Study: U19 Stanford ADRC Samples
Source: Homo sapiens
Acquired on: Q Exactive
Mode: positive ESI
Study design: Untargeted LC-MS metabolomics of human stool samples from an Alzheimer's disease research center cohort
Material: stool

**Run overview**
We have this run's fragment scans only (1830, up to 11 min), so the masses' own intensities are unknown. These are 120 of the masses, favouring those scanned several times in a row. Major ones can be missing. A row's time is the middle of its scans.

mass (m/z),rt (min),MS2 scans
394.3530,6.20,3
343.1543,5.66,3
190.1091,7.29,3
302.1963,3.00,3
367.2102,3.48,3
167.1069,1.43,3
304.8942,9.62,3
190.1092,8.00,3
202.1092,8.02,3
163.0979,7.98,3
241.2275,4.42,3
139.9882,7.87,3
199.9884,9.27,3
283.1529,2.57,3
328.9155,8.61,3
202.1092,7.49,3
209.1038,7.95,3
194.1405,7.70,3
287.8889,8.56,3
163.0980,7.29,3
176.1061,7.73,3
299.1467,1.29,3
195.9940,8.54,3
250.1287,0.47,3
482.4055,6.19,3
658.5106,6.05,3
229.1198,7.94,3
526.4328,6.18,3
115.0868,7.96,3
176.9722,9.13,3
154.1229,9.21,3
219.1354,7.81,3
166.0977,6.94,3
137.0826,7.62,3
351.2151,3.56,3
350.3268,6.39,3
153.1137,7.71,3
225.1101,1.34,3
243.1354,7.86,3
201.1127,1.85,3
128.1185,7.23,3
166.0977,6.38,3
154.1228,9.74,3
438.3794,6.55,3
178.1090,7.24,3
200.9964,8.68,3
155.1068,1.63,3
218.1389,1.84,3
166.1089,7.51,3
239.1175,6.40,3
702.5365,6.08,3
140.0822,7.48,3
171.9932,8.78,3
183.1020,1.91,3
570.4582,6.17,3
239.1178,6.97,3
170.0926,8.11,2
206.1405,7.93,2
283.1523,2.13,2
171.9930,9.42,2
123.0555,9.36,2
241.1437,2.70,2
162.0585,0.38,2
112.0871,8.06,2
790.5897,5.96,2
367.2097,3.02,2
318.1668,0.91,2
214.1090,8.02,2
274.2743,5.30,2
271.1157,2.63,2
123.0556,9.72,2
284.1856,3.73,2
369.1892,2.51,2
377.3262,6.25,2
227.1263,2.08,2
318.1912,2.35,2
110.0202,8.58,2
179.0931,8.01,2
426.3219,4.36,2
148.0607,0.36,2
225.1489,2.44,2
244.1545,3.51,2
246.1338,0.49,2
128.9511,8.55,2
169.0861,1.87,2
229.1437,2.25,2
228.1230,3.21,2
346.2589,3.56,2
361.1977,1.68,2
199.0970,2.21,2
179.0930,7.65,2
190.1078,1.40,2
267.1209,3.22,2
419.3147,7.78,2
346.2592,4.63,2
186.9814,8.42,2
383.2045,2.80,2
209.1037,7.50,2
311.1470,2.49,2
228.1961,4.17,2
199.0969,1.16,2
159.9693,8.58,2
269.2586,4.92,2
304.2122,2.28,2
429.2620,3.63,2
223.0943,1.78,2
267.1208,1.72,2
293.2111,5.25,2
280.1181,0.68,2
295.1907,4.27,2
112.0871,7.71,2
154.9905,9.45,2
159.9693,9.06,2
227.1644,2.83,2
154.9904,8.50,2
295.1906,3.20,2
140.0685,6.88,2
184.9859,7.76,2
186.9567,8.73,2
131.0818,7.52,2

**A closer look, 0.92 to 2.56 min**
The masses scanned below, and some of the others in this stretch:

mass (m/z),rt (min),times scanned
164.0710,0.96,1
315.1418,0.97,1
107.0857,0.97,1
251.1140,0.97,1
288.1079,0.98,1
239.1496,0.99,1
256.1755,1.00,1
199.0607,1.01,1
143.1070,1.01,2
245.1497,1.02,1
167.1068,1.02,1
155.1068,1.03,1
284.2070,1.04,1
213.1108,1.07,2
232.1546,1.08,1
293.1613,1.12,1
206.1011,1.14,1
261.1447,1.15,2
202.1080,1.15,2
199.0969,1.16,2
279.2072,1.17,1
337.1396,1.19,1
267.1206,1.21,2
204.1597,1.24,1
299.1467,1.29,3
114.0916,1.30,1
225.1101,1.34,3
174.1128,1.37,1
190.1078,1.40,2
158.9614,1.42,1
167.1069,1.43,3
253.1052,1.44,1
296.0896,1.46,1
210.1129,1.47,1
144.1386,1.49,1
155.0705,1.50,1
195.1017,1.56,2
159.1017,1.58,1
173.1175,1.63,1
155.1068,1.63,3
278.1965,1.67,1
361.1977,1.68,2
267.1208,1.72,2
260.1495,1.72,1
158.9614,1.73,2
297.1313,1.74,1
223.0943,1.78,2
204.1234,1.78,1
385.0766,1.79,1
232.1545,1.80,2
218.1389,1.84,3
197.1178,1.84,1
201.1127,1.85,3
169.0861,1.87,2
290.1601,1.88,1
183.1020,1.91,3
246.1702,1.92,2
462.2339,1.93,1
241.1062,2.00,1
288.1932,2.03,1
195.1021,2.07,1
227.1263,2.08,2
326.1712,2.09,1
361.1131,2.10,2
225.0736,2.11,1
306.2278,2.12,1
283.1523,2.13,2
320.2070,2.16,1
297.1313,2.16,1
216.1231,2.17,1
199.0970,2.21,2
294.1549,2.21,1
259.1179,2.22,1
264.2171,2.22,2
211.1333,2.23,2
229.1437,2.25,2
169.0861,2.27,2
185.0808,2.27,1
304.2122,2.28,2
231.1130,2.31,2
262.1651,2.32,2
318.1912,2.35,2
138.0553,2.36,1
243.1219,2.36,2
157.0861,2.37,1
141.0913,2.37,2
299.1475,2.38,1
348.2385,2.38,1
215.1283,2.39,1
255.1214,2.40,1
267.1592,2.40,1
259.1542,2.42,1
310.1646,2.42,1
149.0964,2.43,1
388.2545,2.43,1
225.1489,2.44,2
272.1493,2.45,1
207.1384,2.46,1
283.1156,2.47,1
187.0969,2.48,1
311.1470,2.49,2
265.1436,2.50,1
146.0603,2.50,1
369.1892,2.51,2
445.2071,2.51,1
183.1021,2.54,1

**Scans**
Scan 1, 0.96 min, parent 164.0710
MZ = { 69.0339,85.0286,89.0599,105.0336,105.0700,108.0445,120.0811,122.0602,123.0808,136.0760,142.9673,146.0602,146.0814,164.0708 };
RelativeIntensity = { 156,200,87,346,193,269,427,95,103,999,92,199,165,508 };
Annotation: Composition C9H10NO2+; not identified further. Estimated probability 1.00.
Fragment ions: 164.0708 = C9H10NO2+ precursor; 146.0602 = C9H8NO+ (H2O lost); 136.0760 = C8H10NO+ (CO lost); 122.0602 = C7H8NO+ (C2H2O lost); 120.0811 = C8H10N+ (CO2 lost); 108.0445 = C6H6NO+ (C3H4O lost); 105.0700 = C8H9+ (CHNO2 lost); 105.0336 = C7H5O+ (C2H5NO lost); 85.0286 = C4H5O2+ (C5H5N lost); 69.0339 = C4H5O+ (C5H5NO lost)
Chance of each structure for C9H9NO2 [M+H]+: 3-hydroxy-3-methyloxindole, CC1(O)C(=O)Nc2ccccc21: 16%; other: 84%

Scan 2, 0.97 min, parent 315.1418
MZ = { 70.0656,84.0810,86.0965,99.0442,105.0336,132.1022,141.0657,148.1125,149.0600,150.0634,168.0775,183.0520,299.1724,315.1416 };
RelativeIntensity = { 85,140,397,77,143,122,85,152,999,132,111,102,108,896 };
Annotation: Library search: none. Ranked ion formulas (unconfirmed): C11H19N6O5+, score 0.14. Low-mass fragments fit 168.0775 C7H10N3O2+, 148.1125 C10H14N+, 141.0657 C6H9N2O2+, 132.1022 C6H14NO2+, 99.0442 C5H7O2+, 86.0965 C5H12N+, 84.0810 C5H10N+, 70.0656 C4H8N+. Possible markers: 86.0965 (leucine or isoleucine immonium).

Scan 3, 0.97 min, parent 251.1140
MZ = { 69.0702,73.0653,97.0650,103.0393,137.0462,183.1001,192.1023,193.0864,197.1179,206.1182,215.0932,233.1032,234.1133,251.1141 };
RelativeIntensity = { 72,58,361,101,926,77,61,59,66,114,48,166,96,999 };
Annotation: Tentative composition C11H15N4O3+. Estimated probability 0.83.
Fragment ions: 251.1141 = C11H15N4O3+ precursor; 233.1032 = C11H13N4O2+ (H2O lost); 215.0932 = C11H11N4O+ (2 H2O lost); 137.0462 = C5H5N4O+ (C6H10O2 lost); 103.0393 = C4H7O3+ (C7H8N4 lost); 97.0650 = C6H9O+ (C5H6N4O2 lost); 73.0653 = C4H9O+ (C7H6N4O2 lost); 69.0702 = C5H9+ (C6H6N4O3 lost)

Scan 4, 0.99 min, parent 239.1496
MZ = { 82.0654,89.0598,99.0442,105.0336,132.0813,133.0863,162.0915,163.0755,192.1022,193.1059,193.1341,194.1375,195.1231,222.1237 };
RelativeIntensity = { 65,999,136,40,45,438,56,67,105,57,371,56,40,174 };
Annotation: Composition C10H23O6+; not identified further. Possibly formed in the source. Estimated probability 0.93.
Fragment ions: 195.1231 = C8H19O5+ (C2H4O lost); 133.0863 = C6H13O3+ (C4H10O3 lost); 105.0336 = C7H5O+; 99.0442 = C5H7O2+; 89.0598 = C4H9O2+ (C6H14O4 lost)

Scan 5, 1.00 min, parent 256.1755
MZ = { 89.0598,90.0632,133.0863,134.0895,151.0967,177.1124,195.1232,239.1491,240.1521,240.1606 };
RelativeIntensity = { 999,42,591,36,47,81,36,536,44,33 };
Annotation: pentaethylene glycol, OCCOCCOCCOCCOCCO; C10H22O6, [M+NH4]+. No standard was run. Estimated probability 0.91.
Fragment ions: 239.1491 = C10H23O6+ (NH3 lost); 177.1124 = C8H17O4+; 151.0967 = C6H15O4+ (C4H11NO2 lost); 133.0863 = C6H13O3+; 89.0598 = C4H9O2+
Chance of each structure for C10H22O6 [M+NH4]+: pentaethylene glycol, OCCOCCOCCOCCOCCO: 91%; other: 9%

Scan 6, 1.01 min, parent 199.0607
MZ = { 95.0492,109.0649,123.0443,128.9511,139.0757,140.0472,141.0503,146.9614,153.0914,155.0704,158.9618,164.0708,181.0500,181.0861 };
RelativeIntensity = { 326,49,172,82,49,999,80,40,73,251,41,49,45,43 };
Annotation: Formula C9H10O5, ion [M+H]+. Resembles Syringic acid (COc1cc(C(=O)O)cc(OC)c1O) but not peak for peak; possibly an isomer.
Fragment ions: 181.0500 = C9H9O4+ (H2O lost); 155.0704 = C8H11O3+ (CO2 lost); 140.0472 = C7H8O3+•; 123.0443 = C7H7O2+ (C2H4O3 lost); 95.0492 = C6H7O+ (C3H4O4 lost)

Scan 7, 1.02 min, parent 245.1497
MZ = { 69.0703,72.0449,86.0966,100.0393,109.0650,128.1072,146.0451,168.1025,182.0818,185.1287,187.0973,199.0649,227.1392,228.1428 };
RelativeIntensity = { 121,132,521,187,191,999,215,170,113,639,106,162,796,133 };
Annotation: Ion C11H21N2O4+, likely [M+H]+ of C11H20N2O4; structure open. Estimated probability 0.94.
Fragment ions: 227.1392 = C11H19N2O3+ (H2O lost); 187.0973 = C9H15O4+ (C2H6N2 lost); 185.1287 = C9H17N2O2+ (C2H4O2 lost); 182.0818 = C9H12NO3+; 168.1025 = C9H14NO2+ (C2H7NO2 lost); 146.0451 = C5H8NO4+ (C6H13N lost); 128.1072 = C7H14NO+ (C4H7NO3 lost); 109.0650 = C7H9O+ (C4H12N2O3 lost); 100.0393 = C4H6NO2+ (C7H15NO2 lost); 86.0966 = C5H12N+ (C6H9NO4 lost); 72.0449 = C3H6NO+ (C8H15NO3 lost); 69.0703 = C5H9+ (C6H12N2O4 lost)
Chance of each structure for C11H20N2O4 [M+H]+: CC(=O)NCCCCCNC(=O)CCC(=O)O (in silico): 22%; other: 78%

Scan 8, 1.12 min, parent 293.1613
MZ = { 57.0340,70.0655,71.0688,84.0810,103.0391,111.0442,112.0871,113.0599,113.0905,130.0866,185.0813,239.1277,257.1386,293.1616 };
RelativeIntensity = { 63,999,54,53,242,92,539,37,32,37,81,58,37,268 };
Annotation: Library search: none. Ranked ion formulas (unconfirmed): C14H21N4O3+, score 0.35. Low-mass fragments fit 112.0871 C5H10N3+, 103.0391 C4H7O3+, 84.0810 C5H10N+, 70.0655 C4H8N+, 57.0340 C3H5O+. Possible markers: 70.0655 (proline immonium).

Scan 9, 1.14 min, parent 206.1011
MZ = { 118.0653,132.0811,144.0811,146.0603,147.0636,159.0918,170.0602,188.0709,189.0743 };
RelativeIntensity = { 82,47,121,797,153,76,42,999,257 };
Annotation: [M+H]+ of C11H12N2O2, probably Tryptophan, NC(Cc1c[nH]c2ccccc12)C(=O)O. What was isolated is the M+1 isotope of that ion. Estimated probability 0.77.

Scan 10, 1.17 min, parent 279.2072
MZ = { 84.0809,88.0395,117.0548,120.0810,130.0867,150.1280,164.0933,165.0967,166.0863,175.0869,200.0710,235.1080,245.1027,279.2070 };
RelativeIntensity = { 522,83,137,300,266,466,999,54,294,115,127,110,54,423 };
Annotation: Composition C16H27N2O2+; not identified further. Estimated probability 0.97. Likely class: Carboxylic acids and derivatives. A better scan would help confirm this.
Fragment ions: 279.2070 = C16H27N2O2+ precursor; 166.0863 = C9H12NO2+ (C7H15N lost); 150.1280 = C10H16N+ (C6H11NO2 lost); 130.0867 = C6H12NO2+ (C10H15N lost); 120.0810 = C8H10N+ (C8H17NO2 lost); 88.0395 = C3H6NO2+ (C13H21N lost); 84.0809 = C5H10N+ (C11H17NO2 lost)

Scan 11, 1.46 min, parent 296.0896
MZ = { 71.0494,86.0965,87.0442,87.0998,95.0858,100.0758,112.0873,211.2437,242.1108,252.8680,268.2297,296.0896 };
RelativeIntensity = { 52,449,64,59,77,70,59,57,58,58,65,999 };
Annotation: Composition C15H15NNaO4+; not identified further. This ion alone may not settle the call.

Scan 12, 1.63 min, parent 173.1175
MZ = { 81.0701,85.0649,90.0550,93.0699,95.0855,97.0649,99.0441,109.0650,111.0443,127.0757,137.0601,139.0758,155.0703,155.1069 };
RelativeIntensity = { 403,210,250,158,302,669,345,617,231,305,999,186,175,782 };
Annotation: Ion C9H17O3+, likely [M+H]+ of C9H16O3; structure open. Estimated probability 0.95.
Fragment ions: 155.1069 = C9H15O2+ (H2O lost); 139.0758 = C8H11O2+; 127.0757 = C7H11O2+ (C2H6O lost); 111.0443 = C6H7O2+; 109.0650 = C7H9O+; 99.0441 = C5H7O2+ (C4H10O lost); 97.0649 = C6H9O+ (C3H8O2 lost); 95.0855 = C7H11+ (C2H6O3 lost); 93.0699 = C7H9+; 85.0649 = C5H9O+ (C4H8O2 lost); 81.0701 = C6H9+ (C3H8O3 lost)

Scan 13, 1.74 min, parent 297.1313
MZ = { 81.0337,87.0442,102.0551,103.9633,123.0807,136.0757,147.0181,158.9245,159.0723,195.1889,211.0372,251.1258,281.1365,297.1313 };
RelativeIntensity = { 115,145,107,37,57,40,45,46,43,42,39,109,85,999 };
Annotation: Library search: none. Formula: undetermined. Precursor loses CH2O2 to 251.1258. Low-mass fragments fit 136.0757 C8H10NO+, 123.0807 C8H11O+, 102.0551 C4H8NO2+, 87.0442 C4H7O2+, 81.0337 C5H5O+. Possible markers: 136.0757 (tyrosine immonium).

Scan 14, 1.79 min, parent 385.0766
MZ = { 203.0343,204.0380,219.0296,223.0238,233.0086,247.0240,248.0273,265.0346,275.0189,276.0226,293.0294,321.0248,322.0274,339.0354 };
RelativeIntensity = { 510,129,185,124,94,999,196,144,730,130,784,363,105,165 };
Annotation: Ion C16H17O11+, likely [M+H]+ of C16H16O11; structure open. Estimated probability 0.85.
Fragment ions: 339.0354 = C14H11O10+ (C2H6O lost); 321.0248 = C14H9O9+; 293.0294 = C13H9O8+ (C3H8O3 lost); 275.0189 = C13H7O7+; 265.0346 = C12H9O7+ (C4H8O4 lost); 247.0240 = C12H7O6+ (C4H10O5 lost); 223.0238 = C10H7O6+ (C6H10O5 lost); 219.0296 = C11H7O5+ (C5H10O6 lost); 203.0343 = C11H7O4+ (C5H10O7 lost)
Chance of each structure for C16H16O11 [M+H]+: CCOC(=O)C1OC(=O)c2cc(O)c(O)c(O)c2C1C(CC(=O)O)C(=O)O: 9%; CCOC(=O)CC(C(=O)O)C1c2c(cc(O)c(O)c2O)C(=O)OC1C(=O)O (in silico): 3%; CCOC(=O)C(CC(=O)O)C1c2c(cc(O)c(O)c2O)C(=O)OC1C(=O)O (in silico): 3%; COC(=O)C(CC(=O)O)C1c2c(cc(O)c(O)c2O)C(=O)OC1C(=O)OC (in silico): 3%; other: 82%

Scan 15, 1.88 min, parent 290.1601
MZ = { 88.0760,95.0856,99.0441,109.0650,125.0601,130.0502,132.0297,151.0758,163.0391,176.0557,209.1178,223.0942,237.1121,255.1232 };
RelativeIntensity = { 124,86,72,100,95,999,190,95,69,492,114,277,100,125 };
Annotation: Tentative composition C13H24NO6+. Estimated probability 0.74.
Fragment ions: 255.1232 = C13H19O5+ (H2O + NH3 lost); 237.1121 = C13H17O4+ (2 H2O + NH3 lost); 209.1178 = C12H17O3+; 176.0557 = C6H10NO5+ (C7H14O lost); 151.0758 = C9H11O2+; 125.0601 = C7H9O2+ (C6H15NO4 lost); 109.0650 = C7H9O+ (C6H15NO5 lost); 99.0441 = C5H7O2+ (C8H17NO4 lost); 95.0856 = C7H11+ (C6H13NO6 lost)

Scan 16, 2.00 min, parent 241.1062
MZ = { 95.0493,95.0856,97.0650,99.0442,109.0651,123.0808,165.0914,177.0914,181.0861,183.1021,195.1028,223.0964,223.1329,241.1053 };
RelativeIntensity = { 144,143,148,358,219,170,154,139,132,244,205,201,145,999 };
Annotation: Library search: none. Formula: undetermined. Precursor loses H2O to 223.0964, CH2O2 + H2O to 177.0914, C5H8O4 to 109.0651, C6H10O4 to 95.0493. Low-mass fragments fit 165.0914 C10H13O2+, 123.0808 C8H11O+, 109.0651 C7H9O+, 99.0442 C5H7O2+, 97.0650 C6H9O+, 95.0856 C7H11+, 95.0493 C6H7O+.

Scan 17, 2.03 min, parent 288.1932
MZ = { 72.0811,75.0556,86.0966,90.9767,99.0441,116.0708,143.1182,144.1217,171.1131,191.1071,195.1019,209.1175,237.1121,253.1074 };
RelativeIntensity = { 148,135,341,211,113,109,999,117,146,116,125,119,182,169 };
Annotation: Ion C13H26N3O4+, likely [M+H]+ of C13H25N3O4; structure open. A better scan would help confirm this. Estimated probability 0.76.
Fragment ions: 209.1175 = C12H17O3+; 195.1019 = C11H15O3+; 191.1071 = C12H15O2+; 171.1131 = C8H15N2O2+ (C5H11NO2 lost); 143.1182 = C7H15N2O+ (C6H11NO3 lost); 116.0708 = C5H10NO2+ (C8H16N2O2 lost); 99.0441 = C5H7O2+ (C8H19N3O2 lost); 86.0966 = C5H12N+; 75.0556 = C2H7N2O+; 72.0811 = C4H10N+

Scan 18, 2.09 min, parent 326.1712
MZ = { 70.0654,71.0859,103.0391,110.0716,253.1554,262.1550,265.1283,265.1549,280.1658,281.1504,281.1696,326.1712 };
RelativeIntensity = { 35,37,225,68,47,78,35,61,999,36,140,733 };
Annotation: Ion C15H24N3O5+, likely [M+H]+ of C15H23N3O5; structure open. Estimated probability 0.76. Likely class: Carboxylic acids and derivatives. A better scan would help confirm this.
Fragment ions: 326.1712 = C15H24N3O5+ precursor; 280.1658 = C14H22N3O3+ (CH2O2 lost); 265.1549 = C14H21N2O3+ (CH3NO2 lost); 262.1550 = C14H20N3O2+ (CH2O2 + H2O lost); 253.1554 = C13H21N2O3+ (C2H3NO2 lost); 110.0716 = C5H8N3+; 103.0391 = C4H7O3+
Chance of each structure for C15H23N3O5 [M+H]+: O=C(O)CCCCCCCC(=O)NC(Cc1cnc[nH]1)C(=O)O (in silico): 14%; other: 86%

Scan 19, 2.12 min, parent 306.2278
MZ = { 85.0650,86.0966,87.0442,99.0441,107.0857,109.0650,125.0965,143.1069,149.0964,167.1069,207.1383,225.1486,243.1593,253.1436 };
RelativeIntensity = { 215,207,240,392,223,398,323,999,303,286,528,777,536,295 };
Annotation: Tentative composition C15H32NO5+. Estimated probability 0.78.
Fragment ions: 243.1593 = C13H23O4+; 225.1486 = C13H21O3+; 207.1383 = C13H19O2+; 167.1069 = C10H15O2+; 149.0964 = C10H13O+; 143.1069 = C8H15O2+ (C7H17NO3 lost); 125.0965 = C8H13O+; 109.0650 = C7H9O+; 107.0857 = C8H11+; 99.0441 = C5H7O2+; 87.0442 = C4H7O2+; 85.0650 = C5H9O+

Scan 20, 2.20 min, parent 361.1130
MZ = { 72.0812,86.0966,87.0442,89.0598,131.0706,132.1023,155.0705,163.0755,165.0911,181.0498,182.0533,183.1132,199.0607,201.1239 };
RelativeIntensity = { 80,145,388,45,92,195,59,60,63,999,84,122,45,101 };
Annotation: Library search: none. Formula: undetermined. Precursor loses C6H12O6 to 181.0498. Low-mass fragments fit 155.0705 C8H11O3+, 132.1023 C6H14NO2+, 131.0706 C6H11O3+, 87.0442 C4H7O2+, 86.0966 C5H12N+, 72.0812 C4H10N+.

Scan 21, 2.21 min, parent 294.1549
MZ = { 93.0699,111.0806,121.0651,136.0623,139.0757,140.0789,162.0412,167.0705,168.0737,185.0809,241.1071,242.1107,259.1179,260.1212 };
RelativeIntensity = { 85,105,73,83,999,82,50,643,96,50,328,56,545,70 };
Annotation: Tentatively the lipid MG 9:2;O3 (C12H20O7, [M+NH4]+). Estimated probability 0.50.
Fragment ions: 259.1179 = C12H19O6+ (H2O + NH3 lost); 241.1071 = C12H17O5+ (2 H2O + NH3 lost); 185.0809 = C9H13O4+; 167.0705 = C9H11O3+; 139.0757 = C8H11O2+; 121.0651 = C8H9O+; 111.0806 = C7H11O+ (C5H13NO6 lost); 93.0699 = C7H9+

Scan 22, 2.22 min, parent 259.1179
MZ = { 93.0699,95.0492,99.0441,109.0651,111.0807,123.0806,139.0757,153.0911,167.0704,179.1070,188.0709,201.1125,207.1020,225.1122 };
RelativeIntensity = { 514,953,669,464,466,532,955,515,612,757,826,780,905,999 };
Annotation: Composition C12H19O6+; not identified further. Estimated probability 0.99.
Fragment ions: 201.1125 = C10H17O4+ (C2H2O2 lost); 179.1070 = C11H15O2+ (CH4O4 lost); 167.0704 = C9H11O3+ (C3H8O3 lost); 153.0911 = C9H13O2+ (C3H6O4 lost); 139.0757 = C8H11O2+ (C4H8O4 lost); 123.0806 = C8H11O+ (C4H8O5 lost); 111.0807 = C7H11O+ (C5H8O5 lost); 109.0651 = C7H9O+ (C5H10O5 lost); 99.0441 = C5H7O2+ (C7H12O4 lost); 95.0492 = C6H7O+ (C6H12O5 lost); 93.0699 = C7H9+ (C5H10O6 lost)

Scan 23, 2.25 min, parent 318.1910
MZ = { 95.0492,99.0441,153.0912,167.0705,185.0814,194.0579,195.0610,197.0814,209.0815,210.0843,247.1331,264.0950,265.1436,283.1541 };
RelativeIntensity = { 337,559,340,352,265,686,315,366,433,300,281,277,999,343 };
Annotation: Ion C15H28NO6+, likely [M+NH4]+ of C15H24O6; structure open. A better scan would help confirm this. Estimated probability 0.86.
Fragment ions: 283.1541 = C15H23O5+ (H2O + NH3 lost); 265.1436 = C15H21O4+ (2 H2O + NH3 lost); 247.1331 = C15H19O3+; 185.0814 = C9H13O4+ (C6H15NO2 lost); 167.0705 = C9H11O3+; 153.0912 = C9H13O2+ (C6H15NO4 lost); 99.0441 = C5H7O2+; 95.0492 = C6H7O+

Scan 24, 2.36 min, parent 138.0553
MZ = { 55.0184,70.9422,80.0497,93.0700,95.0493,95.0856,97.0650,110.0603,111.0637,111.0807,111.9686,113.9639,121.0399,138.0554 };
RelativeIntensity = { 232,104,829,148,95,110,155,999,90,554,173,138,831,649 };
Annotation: Composition C7H8NO2+; not identified further.

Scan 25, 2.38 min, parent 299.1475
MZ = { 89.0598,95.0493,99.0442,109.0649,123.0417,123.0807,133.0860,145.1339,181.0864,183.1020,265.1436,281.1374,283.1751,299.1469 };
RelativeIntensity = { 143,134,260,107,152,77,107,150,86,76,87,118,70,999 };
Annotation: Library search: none. Formula: undetermined. Precursor loses H2O to 281.1374. Low-mass fragments fit 145.1339 C7H17N2O+, 133.0860 C6H13O3+, 123.0807 C8H11O+, 109.0649 C7H9O+, 99.0442 C5H7O2+, 95.0493 C6H7O+, 89.0598 C4H9O2+. Possible markers: 133.0860 (polyethylene glycol unit), 89.0598 (polyethylene glycol unit).

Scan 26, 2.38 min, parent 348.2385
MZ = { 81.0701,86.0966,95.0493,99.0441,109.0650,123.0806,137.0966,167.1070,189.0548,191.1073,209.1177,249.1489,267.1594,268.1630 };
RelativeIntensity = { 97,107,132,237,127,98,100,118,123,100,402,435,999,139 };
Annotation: Tentative composition C17H34NO6+. Estimated probability 0.53.
Fragment ions: 267.1594 = C15H23O4+; 249.1489 = C15H21O3+; 191.1073 = C12H15O2+; 167.1070 = C10H15O2+; 137.0966 = C9H13O+; 123.0806 = C8H11O+; 109.0650 = C7H9O+; 99.0441 = C5H7O2+; 95.0493 = C6H7O+; 81.0701 = C6H9+

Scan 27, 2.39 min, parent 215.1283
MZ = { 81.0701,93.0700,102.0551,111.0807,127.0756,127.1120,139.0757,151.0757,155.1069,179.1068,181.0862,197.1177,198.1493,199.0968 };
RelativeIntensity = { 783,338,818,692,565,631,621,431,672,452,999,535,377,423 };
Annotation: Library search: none. Formula: undetermined. Precursor loses H2O to 197.1177, 2 H2O to 179.1068, C2H4O2 to 155.1069. Low-mass fragments fit 155.1069 C9H15O2+, 139.0757 C8H11O2+, 127.1120 C8H15O+, 127.0756 C7H11O2+, 111.0807 C7H11O+, 93.0700 C7H9+, 81.0701 C6H9+.

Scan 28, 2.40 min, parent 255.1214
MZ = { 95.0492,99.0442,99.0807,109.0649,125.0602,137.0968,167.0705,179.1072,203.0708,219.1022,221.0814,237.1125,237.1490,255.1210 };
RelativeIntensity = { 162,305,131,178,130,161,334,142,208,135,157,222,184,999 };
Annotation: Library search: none. Formula: undetermined. Low-mass fragments fit 125.0602 C7H9O2+, 109.0649 C7H9O+, 99.0807 C6H11O+, 99.0442 C5H7O2+, 95.0492 C6H7O+.

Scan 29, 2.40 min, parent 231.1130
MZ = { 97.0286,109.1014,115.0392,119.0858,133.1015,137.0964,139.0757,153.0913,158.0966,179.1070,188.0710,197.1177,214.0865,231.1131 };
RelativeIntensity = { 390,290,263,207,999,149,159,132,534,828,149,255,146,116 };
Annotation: [M+H]+ of C13H14N2O2; best candidate, uncertain: Tetrahydroharman-3-carboxylic acid, CC1NC(C(=O)O)Cc2c1[nH]c1ccccc21. Estimated probability 0.61. Likely class: Harmala alkaloids.
Fragment ions: 231.1131 = C13H15N2O2+ precursor; 214.0865 = C13H12NO2+ (NH3 lost); 188.0710 = C11H10NO2+ (C2H5N lost); 158.0966 = C11H12N+ (C2H3NO2 lost); 153.0913 = C9H13O2+ (C4H2N2 lost); 139.0757 = C8H11O2+ (C5H4N2 lost); 137.0964 = C9H13O+ (C4H2N2O lost); 133.1015 = C10H13+ (C3H2N2O2 lost); 119.0858 = C9H11+ (C4H4N2O2 lost); 97.0286 = C5H5O2+ (C8H10N2 lost)
Chance of each structure for C13H14N2O2 [M+H]+: Tetrahydroharman-3-carboxylic acid, CC1NC(C(=O)O)Cc2c1[nH]c1ccccc21: 61%; CC1c2c([nH]c3ccccc23)CNC1C(=O)O: 5%; other: 34%

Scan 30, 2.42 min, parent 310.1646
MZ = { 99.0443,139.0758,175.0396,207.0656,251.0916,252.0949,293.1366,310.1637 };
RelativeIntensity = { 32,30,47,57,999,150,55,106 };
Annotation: [M]+ of C16H24NO5, probably Sinapine, COc1cc(C=CC(=O)OCC[N+](C)(C)C)cc(OC)c1O. Estimated probability 0.88. Likely class: Cinnamic acids and derivatives.
Fragment ions: 310.1637 = C16H24NO5+ precursor; 251.0916 = C13H15O5+ (C3H9N lost); 207.0656 = C11H11O4+ (C5H13NO lost)
Chance of each structure for C16H24NO5 [M]+: Sinapine, COc1cc(C=CC(=O)OCC[N+](C)(C)C)cc(OC)c1O: 88%; other: 12%

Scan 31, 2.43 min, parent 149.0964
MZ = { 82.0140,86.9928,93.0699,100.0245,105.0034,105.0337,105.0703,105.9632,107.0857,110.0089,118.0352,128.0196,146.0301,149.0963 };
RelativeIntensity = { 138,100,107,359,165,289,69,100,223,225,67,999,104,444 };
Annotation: Tentative composition C10H13O+. Much of the strong signal is not assigned to this ion.

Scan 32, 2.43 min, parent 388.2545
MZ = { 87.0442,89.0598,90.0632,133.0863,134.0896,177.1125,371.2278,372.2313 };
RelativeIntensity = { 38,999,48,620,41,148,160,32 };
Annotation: [M+NH4]+ of C16H34O9, probably Octaethylene glycol, OCCOCCOCCOCCOCCOCCOCCOCCO. Estimated probability 0.90.
Fragment ions: 371.2278 = C16H35O9+ (NH3 lost); 177.1125 = C8H17O4+; 133.0863 = C6H13O3+; 89.0598 = C4H9O2+
Chance of each structure for C16H34O9 [M+NH4]+: Octaethylene glycol, OCCOCCOCCOCCOCCOCCOCCOCCO: 90%; other: 10%

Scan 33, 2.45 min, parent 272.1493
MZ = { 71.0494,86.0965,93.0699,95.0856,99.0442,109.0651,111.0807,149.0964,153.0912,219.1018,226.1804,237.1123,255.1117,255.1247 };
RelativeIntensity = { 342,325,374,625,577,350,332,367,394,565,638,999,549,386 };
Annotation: Tentative composition C13H22NO5+. Estimated probability 0.85.
Fragment ions: 237.1123 = C13H17O4+ (H2O + NH3 lost); 219.1018 = C13H15O3+ (2 H2O + NH3 lost); 153.0912 = C9H13O2+ (C4H9NO3 lost); 149.0964 = C10H13O+ (C3H9NO4 lost); 111.0807 = C7H11O+ (C6H11NO4 lost); 109.0651 = C7H9O+ (C6H13NO4 lost); 99.0442 = C5H7O2+ (C8H15NO3 lost); 95.0856 = C7H11+ (C6H11NO5 lost); 93.0699 = C7H9+ (C6H13NO5 lost); 71.0494 = C4H7O+

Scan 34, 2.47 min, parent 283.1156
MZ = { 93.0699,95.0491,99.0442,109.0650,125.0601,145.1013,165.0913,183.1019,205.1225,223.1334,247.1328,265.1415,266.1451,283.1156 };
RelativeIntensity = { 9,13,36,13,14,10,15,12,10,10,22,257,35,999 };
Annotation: Tentative composition C12H20NaO6+. This ion alone may not settle the call.

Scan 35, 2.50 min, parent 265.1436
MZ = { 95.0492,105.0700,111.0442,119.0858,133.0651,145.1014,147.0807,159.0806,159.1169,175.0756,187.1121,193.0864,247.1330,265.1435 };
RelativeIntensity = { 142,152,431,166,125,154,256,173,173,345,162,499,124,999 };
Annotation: Composition C15H21O4+; not identified further. Estimated probability 1.00.
Fragment ions: 265.1435 = C15H21O4+ precursor; 247.1330 = C15H19O3+ (H2O lost); 193.0864 = C11H13O3+ (C4H8O lost); 187.1121 = C13H15O+ (C2H6O3 lost); 175.0756 = C11H11O2+ (C4H10O2 lost); 159.1169 = C12H15+ (C3H6O4 lost); 159.0806 = C11H11O+ (C4H10O3 lost); 147.0807 = C10H11O+ (C5H10O3 lost); 145.1014 = C11H13+ (C4H8O4 lost); 133.0651 = C9H9O+ (C6H12O3 lost); 119.0858 = C9H11+ (C6H10O4 lost); 111.0442 = C6H7O2+ (C9H14O2 lost); 105.0700 = C8H9+ (C7H12O4 lost); 95.0492 = C6H7O+ (C9H14O3 lost)

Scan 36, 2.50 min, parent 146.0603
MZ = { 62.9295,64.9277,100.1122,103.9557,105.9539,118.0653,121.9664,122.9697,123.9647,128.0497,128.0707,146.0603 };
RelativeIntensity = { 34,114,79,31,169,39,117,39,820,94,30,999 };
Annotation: Tentative composition C9H8NO+. Much of the strong signal is not assigned to this ion.

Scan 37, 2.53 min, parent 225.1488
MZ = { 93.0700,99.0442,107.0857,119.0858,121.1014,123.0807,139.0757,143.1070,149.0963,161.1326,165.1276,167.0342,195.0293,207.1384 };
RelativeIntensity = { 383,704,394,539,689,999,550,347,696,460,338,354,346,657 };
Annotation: Composition C13H21O3+; not identified further. Estimated probability 1.00.
Fragment ions: 207.1384 = C13H19O2+ (H2O lost); 165.1276 = C11H17O+ (C2H4O2 lost); 161.1326 = C12H17+ (CH2O2 + H2O lost); 149.0963 = C10H13O+ (C3H8O2 lost); 143.1070 = C8H15O2+ (C5H6O lost); 139.0757 = C8H11O2+ (C5H10O lost); 123.0807 = C8H11O+ (C5H10O2 lost); 121.1014 = C9H13+ (C4H8O3 lost); 119.0858 = C9H11+ (C4H10O3 lost); 107.0857 = C8H11+ (C5H10O3 lost); 99.0442 = C5H7O2+ (C8H14O lost); 93.0700 = C7H9+ (C6H12O3 lost)

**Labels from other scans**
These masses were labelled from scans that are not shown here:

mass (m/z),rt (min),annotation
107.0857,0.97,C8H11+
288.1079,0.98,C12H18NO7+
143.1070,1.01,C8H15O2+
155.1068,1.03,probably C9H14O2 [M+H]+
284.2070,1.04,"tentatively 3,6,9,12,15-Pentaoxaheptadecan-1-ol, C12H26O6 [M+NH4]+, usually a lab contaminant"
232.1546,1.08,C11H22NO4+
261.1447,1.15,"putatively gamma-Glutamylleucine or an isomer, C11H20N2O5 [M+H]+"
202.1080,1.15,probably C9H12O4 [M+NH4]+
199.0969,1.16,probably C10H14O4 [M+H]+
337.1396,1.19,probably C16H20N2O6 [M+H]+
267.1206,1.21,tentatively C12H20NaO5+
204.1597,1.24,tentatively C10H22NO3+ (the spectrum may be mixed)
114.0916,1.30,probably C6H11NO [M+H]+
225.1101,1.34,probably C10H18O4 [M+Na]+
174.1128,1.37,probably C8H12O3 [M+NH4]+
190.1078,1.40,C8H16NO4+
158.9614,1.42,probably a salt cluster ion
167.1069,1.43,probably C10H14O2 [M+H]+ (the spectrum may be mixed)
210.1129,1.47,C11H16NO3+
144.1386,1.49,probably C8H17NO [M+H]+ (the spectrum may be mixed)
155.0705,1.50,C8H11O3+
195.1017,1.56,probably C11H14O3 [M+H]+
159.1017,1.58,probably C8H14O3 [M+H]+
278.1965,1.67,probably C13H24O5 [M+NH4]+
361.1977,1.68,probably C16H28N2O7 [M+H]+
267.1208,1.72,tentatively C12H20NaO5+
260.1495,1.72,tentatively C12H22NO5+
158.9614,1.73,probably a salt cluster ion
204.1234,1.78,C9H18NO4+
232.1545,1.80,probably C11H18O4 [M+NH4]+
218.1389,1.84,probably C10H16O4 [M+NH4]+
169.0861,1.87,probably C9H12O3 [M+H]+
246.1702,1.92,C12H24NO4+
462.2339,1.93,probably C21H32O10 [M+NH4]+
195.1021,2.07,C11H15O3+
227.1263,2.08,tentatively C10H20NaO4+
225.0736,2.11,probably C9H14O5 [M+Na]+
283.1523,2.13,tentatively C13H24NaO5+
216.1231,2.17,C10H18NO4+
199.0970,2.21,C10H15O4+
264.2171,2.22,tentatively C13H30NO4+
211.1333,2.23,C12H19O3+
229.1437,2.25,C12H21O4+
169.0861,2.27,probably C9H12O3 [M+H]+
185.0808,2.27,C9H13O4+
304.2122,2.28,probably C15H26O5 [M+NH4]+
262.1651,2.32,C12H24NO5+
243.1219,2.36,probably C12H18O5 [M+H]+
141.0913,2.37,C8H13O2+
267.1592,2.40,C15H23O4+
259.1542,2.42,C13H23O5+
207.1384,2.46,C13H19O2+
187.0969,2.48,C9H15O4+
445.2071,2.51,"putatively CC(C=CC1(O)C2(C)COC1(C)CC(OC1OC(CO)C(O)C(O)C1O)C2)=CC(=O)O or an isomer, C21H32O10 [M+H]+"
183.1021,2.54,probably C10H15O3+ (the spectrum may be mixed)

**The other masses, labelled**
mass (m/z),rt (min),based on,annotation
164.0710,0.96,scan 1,C9H10NO2+
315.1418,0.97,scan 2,unknown
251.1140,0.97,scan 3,tentatively C11H15N4O3+
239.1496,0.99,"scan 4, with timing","probably [M+H]+ of the molecule that gives 256.1755 (pentaethylene glycol), usually a lab contaminant"
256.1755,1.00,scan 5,"pentaethylene glycol, C10H22O6 [M+NH4]+, usually a lab contaminant"
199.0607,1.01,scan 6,"tentatively Syringic acid or an isomer, C9H10O5 [M+H]+"
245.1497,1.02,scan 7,probably C11H20N2O4 [M+H]+
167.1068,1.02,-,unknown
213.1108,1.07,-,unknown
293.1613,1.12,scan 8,unknown
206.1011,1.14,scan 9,perhaps an isotope peak of C11H13N2O2+
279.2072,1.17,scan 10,probably C16H27N2O2+
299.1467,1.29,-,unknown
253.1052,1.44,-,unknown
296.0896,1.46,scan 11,probably C15H15NNaO4+
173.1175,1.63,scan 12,probably C9H16O3 [M+H]+
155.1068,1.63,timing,probably [M+H-H2O]+ of the molecule that gives 173.1175 (C9H16O3)
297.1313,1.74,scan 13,unknown
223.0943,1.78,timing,probably [M+Na]+ of the molecule that gives 218.1389 (C10H16O4)
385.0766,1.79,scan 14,probably C16H16O11 [M+H]+
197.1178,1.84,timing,probably [M+H-H2O]+ of the molecule that gives 232.1545 (C11H18O4)
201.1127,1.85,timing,probably [M+H]+ of the molecule that gives 218.1389 (C10H16O4)
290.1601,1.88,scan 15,tentatively C13H24NO6+
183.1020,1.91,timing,probably [M+H-H2O]+ of the molecule that gives 218.1389 (C10H16O4)
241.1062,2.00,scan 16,unknown
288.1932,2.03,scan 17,probably C13H25N3O4 [M+H]+
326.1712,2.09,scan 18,probably C15H23N3O5 [M+H]+
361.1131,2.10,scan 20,unknown
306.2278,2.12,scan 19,tentatively C15H32NO5+
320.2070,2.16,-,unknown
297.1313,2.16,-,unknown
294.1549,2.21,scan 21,"tentatively MG 9:2;O3, C12H20O7 [M+NH4]+"
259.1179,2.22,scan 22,C12H19O6+
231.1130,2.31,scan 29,"tentatively Tetrahydroharman-3-carboxylic acid, C13H14N2O2 [M+H]+"
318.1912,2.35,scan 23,probably C15H24O6 [M+NH4]+
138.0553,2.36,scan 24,probably C7H8NO2+
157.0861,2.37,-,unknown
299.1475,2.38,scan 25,unknown
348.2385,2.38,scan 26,tentatively C17H34NO6+
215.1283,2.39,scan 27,unknown
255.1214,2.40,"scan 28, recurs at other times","unknown (perhaps background, or a peak's tail)"
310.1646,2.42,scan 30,"likely Sinapine, C16H24NO5 [M]+"
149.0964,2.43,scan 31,tentatively C10H13O+ (the spectrum may be mixed)
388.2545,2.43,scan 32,"likely Octaethylene glycol, C16H34O9 [M+NH4]+, usually a lab contaminant"
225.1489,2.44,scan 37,C13H21O3+
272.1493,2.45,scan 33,tentatively C13H22NO5+
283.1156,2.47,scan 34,tentatively C12H20NaO6+
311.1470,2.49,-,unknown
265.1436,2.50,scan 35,C15H21O4+
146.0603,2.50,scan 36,tentatively C9H8NO+ (the spectrum may be mixed)
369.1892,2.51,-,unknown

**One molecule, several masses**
- At 1.00 min, 2 masses probably come from one molecule, pentaethylene glycol (C10H22O6), usually a lab contaminant: 256.1755 [M+NH4]+ and 239.1496 [M+H]+.
- At 1.63 min, 2 masses probably come from one molecule, C9H16O3: 173.1175 [M+H]+ and 155.1068 [M+H-H2O]+.
- At 1.80 min, 2 masses probably come from one molecule, C11H18O4: 232.1545 [M+NH4]+ and 197.1178 [M+H-H2O]+.
- At 1.84 min, 4 masses probably come from one molecule, C10H16O4: 218.1389 [M+NH4]+, 201.1127 [M+H]+, 223.0943 [M+Na]+ and 183.1020 [M+H-H2O]+.